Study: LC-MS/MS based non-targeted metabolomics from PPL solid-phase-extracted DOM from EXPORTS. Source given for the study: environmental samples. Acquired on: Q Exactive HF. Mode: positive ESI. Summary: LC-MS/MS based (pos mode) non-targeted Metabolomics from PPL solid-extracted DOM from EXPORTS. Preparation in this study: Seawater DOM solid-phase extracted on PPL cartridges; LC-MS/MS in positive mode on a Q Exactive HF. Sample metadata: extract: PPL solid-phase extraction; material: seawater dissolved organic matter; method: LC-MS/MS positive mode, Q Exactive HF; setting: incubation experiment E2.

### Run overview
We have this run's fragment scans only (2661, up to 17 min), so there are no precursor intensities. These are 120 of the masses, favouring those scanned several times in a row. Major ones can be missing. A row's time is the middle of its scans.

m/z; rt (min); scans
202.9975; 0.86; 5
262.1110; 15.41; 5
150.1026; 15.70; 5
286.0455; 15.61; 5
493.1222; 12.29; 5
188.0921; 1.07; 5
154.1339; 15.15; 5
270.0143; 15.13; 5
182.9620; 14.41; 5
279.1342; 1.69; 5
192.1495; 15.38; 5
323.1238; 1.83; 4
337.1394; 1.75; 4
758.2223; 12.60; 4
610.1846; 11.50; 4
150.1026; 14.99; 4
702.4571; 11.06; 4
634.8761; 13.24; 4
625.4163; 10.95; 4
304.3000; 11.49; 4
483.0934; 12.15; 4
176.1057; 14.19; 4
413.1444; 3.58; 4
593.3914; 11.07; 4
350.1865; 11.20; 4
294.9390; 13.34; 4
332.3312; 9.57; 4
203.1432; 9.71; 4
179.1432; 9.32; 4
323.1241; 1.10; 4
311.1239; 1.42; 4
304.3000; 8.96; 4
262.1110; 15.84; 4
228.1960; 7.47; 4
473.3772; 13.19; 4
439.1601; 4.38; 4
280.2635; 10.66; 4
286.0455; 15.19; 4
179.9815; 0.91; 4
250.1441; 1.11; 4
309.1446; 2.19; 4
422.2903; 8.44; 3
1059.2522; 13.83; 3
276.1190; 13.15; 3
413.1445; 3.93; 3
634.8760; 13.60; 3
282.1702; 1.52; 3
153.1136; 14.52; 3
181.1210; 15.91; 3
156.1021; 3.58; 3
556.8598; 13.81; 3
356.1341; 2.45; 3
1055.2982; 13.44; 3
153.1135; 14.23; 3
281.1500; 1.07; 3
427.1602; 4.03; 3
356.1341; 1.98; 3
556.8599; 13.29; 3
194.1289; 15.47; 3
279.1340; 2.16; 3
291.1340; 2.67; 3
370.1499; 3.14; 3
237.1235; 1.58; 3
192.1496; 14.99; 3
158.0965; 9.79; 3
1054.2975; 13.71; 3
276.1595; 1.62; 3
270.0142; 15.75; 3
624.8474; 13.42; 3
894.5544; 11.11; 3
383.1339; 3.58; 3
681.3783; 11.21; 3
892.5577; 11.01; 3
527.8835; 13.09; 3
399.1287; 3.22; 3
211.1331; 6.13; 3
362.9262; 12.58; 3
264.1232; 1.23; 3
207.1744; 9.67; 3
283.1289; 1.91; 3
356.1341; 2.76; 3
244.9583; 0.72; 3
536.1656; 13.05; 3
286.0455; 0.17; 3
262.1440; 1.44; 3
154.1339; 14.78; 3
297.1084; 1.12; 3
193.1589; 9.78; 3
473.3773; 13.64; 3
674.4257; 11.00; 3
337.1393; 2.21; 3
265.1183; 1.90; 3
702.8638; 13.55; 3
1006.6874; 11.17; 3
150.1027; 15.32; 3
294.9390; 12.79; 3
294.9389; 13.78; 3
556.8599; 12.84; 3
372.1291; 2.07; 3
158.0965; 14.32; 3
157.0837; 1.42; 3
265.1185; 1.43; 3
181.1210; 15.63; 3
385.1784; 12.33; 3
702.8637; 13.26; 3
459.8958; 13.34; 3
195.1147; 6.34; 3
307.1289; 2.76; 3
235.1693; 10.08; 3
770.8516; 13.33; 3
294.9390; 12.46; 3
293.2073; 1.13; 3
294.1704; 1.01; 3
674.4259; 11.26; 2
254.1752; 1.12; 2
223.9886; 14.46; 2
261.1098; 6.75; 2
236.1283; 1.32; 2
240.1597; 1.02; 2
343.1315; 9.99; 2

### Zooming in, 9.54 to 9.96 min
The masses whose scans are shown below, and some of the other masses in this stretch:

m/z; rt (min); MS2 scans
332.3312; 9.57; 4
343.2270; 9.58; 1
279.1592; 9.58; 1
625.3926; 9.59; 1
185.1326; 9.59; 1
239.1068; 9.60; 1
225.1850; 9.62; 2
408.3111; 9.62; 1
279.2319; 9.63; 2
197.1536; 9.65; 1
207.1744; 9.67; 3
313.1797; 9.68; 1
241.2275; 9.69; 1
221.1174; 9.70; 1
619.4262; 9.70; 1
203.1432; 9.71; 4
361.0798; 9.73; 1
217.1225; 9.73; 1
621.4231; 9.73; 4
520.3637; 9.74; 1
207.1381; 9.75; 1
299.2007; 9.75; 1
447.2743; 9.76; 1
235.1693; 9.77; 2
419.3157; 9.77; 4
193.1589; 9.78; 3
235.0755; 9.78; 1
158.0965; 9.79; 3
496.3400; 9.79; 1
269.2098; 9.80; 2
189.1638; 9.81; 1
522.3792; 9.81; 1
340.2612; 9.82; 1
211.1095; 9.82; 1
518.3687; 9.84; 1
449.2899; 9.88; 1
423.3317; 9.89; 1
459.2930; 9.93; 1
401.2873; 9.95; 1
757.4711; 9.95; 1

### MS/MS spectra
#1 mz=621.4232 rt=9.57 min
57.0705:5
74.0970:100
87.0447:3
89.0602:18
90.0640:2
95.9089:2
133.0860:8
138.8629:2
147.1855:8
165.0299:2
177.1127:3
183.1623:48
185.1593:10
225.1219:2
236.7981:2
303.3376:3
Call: Low-mass fragments fit 133.0860 C6H13O3+, 89.0602 C4H9O2+, 74.0970 C4H12N+. Possible markers: 89.0602 (polyethylene glycol unit).

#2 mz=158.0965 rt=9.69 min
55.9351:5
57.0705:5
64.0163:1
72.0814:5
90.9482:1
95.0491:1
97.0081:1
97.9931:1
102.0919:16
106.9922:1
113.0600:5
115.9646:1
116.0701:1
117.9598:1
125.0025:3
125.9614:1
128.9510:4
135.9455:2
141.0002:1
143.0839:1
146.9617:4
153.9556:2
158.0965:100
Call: Low-mass fragments fit 57.0705 C4H9+.

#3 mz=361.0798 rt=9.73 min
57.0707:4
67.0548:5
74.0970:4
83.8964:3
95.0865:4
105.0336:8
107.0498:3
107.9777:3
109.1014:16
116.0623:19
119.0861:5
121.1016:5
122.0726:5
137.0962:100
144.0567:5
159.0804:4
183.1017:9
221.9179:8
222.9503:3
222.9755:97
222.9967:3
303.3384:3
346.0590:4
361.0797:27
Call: Tentative formulas, best first: C13H18N2O8P+ 0.70; C14H18ClN2O7+ 0.26. Top candidate: [M+H]+ of C13H17N2O8P. Under C13H18N2O8P+: fragments: 222.9755 C4H4N2O7P+, 183.1017 C10H15O3+, 137.0962 C9H13O+, 121.1016 C9H13+, 119.0861 C9H11+, 109.1014 C8H13+, 105.0336 C7H5O+, 95.0865 C7H11+, 74.0970 C4H12N+, 67.0548 C5H7+.

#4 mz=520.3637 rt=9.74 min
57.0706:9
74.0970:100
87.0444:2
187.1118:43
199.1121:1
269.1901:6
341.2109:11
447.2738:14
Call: Formula only (level 4): ion C30H50NO6+; adduct uncertain.
Fragment ions: 57.0706 C4H9+; 74.0970 C4H12N+; 187.1118 C13H15O+; 269.1901 C19H25O+

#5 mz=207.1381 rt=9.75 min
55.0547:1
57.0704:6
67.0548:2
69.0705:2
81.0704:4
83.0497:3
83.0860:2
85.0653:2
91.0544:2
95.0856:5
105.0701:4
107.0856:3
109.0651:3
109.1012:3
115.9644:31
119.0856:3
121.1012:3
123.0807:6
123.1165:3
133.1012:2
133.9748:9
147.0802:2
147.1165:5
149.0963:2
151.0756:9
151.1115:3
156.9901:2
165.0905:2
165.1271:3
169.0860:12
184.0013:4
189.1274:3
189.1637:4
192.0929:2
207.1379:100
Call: Composition C13H19O2+; not identified further.

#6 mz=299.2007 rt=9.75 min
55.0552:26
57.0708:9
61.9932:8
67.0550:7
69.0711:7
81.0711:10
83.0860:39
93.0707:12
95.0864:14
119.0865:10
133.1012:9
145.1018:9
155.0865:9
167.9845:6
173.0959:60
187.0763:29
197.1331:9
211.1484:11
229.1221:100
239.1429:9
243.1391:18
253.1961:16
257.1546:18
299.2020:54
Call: Composition C20H27O2+; not identified further. (p = 1.00).
Fragment ions: 55.0552 C4H7+; 57.0708 C4H9+; 67.0550 C5H7+; 69.0711 C5H9+; 81.0711 C6H9+; 83.0860 C6H11+; 93.0707 C7H9+; 95.0864 C7H11+; 119.0865 C9H11+; 133.1012 C10H13+; 145.1018 C11H13+; 155.0865 C12H11+; 173.0959 C12H13O+; 187.0763 C12H11O2+; 197.1331 C15H17+; 211.1484 C16H19+ (C4H8O2 lost); 243.1391 C16H19O2+ (C4H8 lost); 253.1961 C19H25+ (CH2O2 lost); 257.1546 C17H21O2+ (C3H6 lost); 299.2020 precursor

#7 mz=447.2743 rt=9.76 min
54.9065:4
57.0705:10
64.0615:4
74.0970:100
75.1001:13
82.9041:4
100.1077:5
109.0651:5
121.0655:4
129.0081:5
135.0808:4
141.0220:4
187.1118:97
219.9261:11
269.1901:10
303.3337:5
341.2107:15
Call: Ion formula probably C26H39O6+. Much of the strong signal is not assigned to this ion.

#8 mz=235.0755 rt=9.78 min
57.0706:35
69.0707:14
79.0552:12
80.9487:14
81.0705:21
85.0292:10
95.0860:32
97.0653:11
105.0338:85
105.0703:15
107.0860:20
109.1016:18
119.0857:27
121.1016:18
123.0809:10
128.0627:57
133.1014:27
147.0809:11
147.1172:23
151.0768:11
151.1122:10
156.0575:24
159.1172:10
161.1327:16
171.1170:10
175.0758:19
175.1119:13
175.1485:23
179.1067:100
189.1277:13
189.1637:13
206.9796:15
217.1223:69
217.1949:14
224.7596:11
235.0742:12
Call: Low-mass fragments fit 151.1122 C10H15O+, 123.0809 C8H11O+, 121.1016 C9H13+, 109.1016 C8H13+, 107.0860 C8H11+, 97.0653 C6H9O+, 95.0860 C7H11+, 85.0292 C4H5O2+, 81.0705 C6H9+, 57.0706 C4H9+.

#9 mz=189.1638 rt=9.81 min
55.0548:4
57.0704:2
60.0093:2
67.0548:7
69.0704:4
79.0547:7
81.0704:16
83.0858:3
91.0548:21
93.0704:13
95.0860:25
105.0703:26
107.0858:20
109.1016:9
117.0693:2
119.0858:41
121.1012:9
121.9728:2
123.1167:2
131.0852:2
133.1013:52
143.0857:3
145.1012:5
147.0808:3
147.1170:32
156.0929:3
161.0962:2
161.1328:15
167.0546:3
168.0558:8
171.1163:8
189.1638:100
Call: Composition C14H21+; not identified further. (p = 1.00).
Fragment ions: 55.0548 C4H7+; 57.0704 C4H9+; 67.0548 C5H7+; 69.0704 C5H9+; 79.0547 C6H7+; 81.0704 C6H9+; 83.0858 C6H11+; 91.0548 C7H7+ (C7H14 lost); 93.0704 C7H9+ (C7H12 lost); 95.0860 C7H11+ (C7H10 lost); 105.0703 C8H9+ (C6H12 lost); 107.0858 C8H11+ (C6H10 lost); 109.1016 C8H13+ (C6H8 lost); 119.0858 C9H11+ (C5H10 lost); 121.1012 C9H13+ (C5H8 lost); 123.1167 C9H15+ (C5H6 lost); 133.1013 C10H13+ (C4H8 lost); 145.1012 C11H13+ (C3H8 lost); 147.1170 C11H15+ (C3H6 lost); 161.1328 C12H17+ (C2H4 lost); 189.1638 precursor

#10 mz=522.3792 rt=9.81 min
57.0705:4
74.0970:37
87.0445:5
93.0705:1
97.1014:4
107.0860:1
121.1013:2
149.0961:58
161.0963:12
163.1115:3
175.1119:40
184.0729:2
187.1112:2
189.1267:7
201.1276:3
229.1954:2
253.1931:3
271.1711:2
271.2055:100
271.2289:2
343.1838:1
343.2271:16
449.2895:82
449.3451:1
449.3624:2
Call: Ion formula probably C30H52NO6+.

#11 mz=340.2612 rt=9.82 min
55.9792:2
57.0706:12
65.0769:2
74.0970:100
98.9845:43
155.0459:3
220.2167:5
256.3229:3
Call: Low-mass fragments fit 74.0970 C4H12N+, 57.0706 C4H9+.

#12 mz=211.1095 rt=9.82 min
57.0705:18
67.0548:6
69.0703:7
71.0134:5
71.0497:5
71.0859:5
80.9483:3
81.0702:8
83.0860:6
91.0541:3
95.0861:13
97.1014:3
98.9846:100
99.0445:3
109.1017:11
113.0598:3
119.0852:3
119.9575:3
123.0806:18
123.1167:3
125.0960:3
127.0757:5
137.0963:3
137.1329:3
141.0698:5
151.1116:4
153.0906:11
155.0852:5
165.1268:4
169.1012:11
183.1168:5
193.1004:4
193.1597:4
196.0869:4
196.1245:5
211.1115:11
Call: Ion formula probably C8H20O4P+. (p = 0.73).
Fragment ions: 57.0705 C4H9+; 67.0548 C5H7+; 69.0703 C5H9+; 71.0497 C4H7O+; 71.0859 C5H11+; 81.0702 C6H9+; 83.0860 C6H11+; 95.0861 C7H11+; 98.9846 H4O4P+; 109.1017 C8H13+; 123.0806 C8H11O+; 211.1115 precursor

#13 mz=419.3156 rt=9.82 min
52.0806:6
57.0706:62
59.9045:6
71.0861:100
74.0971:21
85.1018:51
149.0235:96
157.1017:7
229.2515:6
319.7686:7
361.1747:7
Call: Ion C26H43O4+, likely [M+H]+ of C26H42O4; structure open. (p = 0.96). Class: Benzene and substituted derivatives.
Fragment ions: 57.0706 C4H9+; 71.0861 C5H11+; 85.1018 C6H13+; 149.0235 C8H5O3+; 157.1017 C12H13+

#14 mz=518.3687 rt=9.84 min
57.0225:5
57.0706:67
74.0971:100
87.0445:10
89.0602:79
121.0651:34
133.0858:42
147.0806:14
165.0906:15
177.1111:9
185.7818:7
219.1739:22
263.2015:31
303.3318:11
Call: Ion formula probably C27H52NO8+. This spectrum alone may not be enough to confirm it. (p = 0.67).
Fragment ions: 57.0706 C4H9+; 87.0445 C4H7O2+; 121.0651 C8H9O+; 147.0806 C10H11O+; 165.0906 C10H13O2+; 263.2015 C17H27O2+

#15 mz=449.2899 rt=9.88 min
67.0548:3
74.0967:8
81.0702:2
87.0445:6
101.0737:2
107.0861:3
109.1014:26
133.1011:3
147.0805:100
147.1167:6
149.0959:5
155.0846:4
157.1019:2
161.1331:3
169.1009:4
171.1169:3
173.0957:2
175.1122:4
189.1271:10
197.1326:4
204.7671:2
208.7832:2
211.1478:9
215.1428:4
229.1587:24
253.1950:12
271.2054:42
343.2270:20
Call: Ion formula probably C26H41O6+. (p = 0.84). Class: Prenol lipids.
Fragment ions: 87.0445 C4H7O2+; 109.1014 C8H13+; 147.0805 C10H11O+; 147.1167 C11H15+; 149.0959 C10H13O+; 169.1009 C13H13+; 189.1271 C13H17O+; 229.1587 C16H21O+; 343.2270 C22H31O3+

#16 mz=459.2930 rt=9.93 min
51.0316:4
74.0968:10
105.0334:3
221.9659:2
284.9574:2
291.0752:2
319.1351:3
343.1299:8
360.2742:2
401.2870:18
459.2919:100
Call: Ion formula probably C22H44NaO8+.

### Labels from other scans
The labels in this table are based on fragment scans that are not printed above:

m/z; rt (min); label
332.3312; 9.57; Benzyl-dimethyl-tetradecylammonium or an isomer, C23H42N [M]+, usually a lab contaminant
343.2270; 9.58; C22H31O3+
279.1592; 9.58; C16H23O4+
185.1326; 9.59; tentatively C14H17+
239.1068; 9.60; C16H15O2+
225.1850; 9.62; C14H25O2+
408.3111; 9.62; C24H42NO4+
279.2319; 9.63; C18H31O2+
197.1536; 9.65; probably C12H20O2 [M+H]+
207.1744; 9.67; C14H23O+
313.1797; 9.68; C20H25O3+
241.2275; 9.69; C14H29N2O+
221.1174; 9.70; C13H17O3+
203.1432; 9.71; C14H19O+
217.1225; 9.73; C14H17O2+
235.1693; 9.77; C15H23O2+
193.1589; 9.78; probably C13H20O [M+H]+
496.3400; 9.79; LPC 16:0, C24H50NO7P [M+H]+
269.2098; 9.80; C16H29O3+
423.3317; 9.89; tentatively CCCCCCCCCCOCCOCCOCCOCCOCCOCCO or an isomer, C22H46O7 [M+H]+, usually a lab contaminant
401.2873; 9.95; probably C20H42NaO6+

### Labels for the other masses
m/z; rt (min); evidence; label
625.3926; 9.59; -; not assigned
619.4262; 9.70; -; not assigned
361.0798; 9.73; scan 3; not assigned
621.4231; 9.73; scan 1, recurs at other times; not assigned (perhaps background, or a peak's tail)
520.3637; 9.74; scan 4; C30H50NO6+
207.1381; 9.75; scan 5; probably C13H19O2+
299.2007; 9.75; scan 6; C20H27O2+
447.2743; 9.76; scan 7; tentatively C26H39O6+ (the spectrum may be mixed)
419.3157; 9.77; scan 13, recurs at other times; probably C26H42O4 [M+H]+ (perhaps background, or a peak's tail)
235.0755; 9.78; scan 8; not assigned
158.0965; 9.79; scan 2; not assigned
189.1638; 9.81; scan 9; C14H21+
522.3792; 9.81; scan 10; tentatively C30H52NO6+
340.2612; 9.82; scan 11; not assigned
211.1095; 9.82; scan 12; tentatively C8H20O4P+
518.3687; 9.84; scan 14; tentatively C27H52NO8+
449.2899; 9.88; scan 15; tentatively C26H41O6+
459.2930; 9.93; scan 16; tentatively C22H44NaO8+
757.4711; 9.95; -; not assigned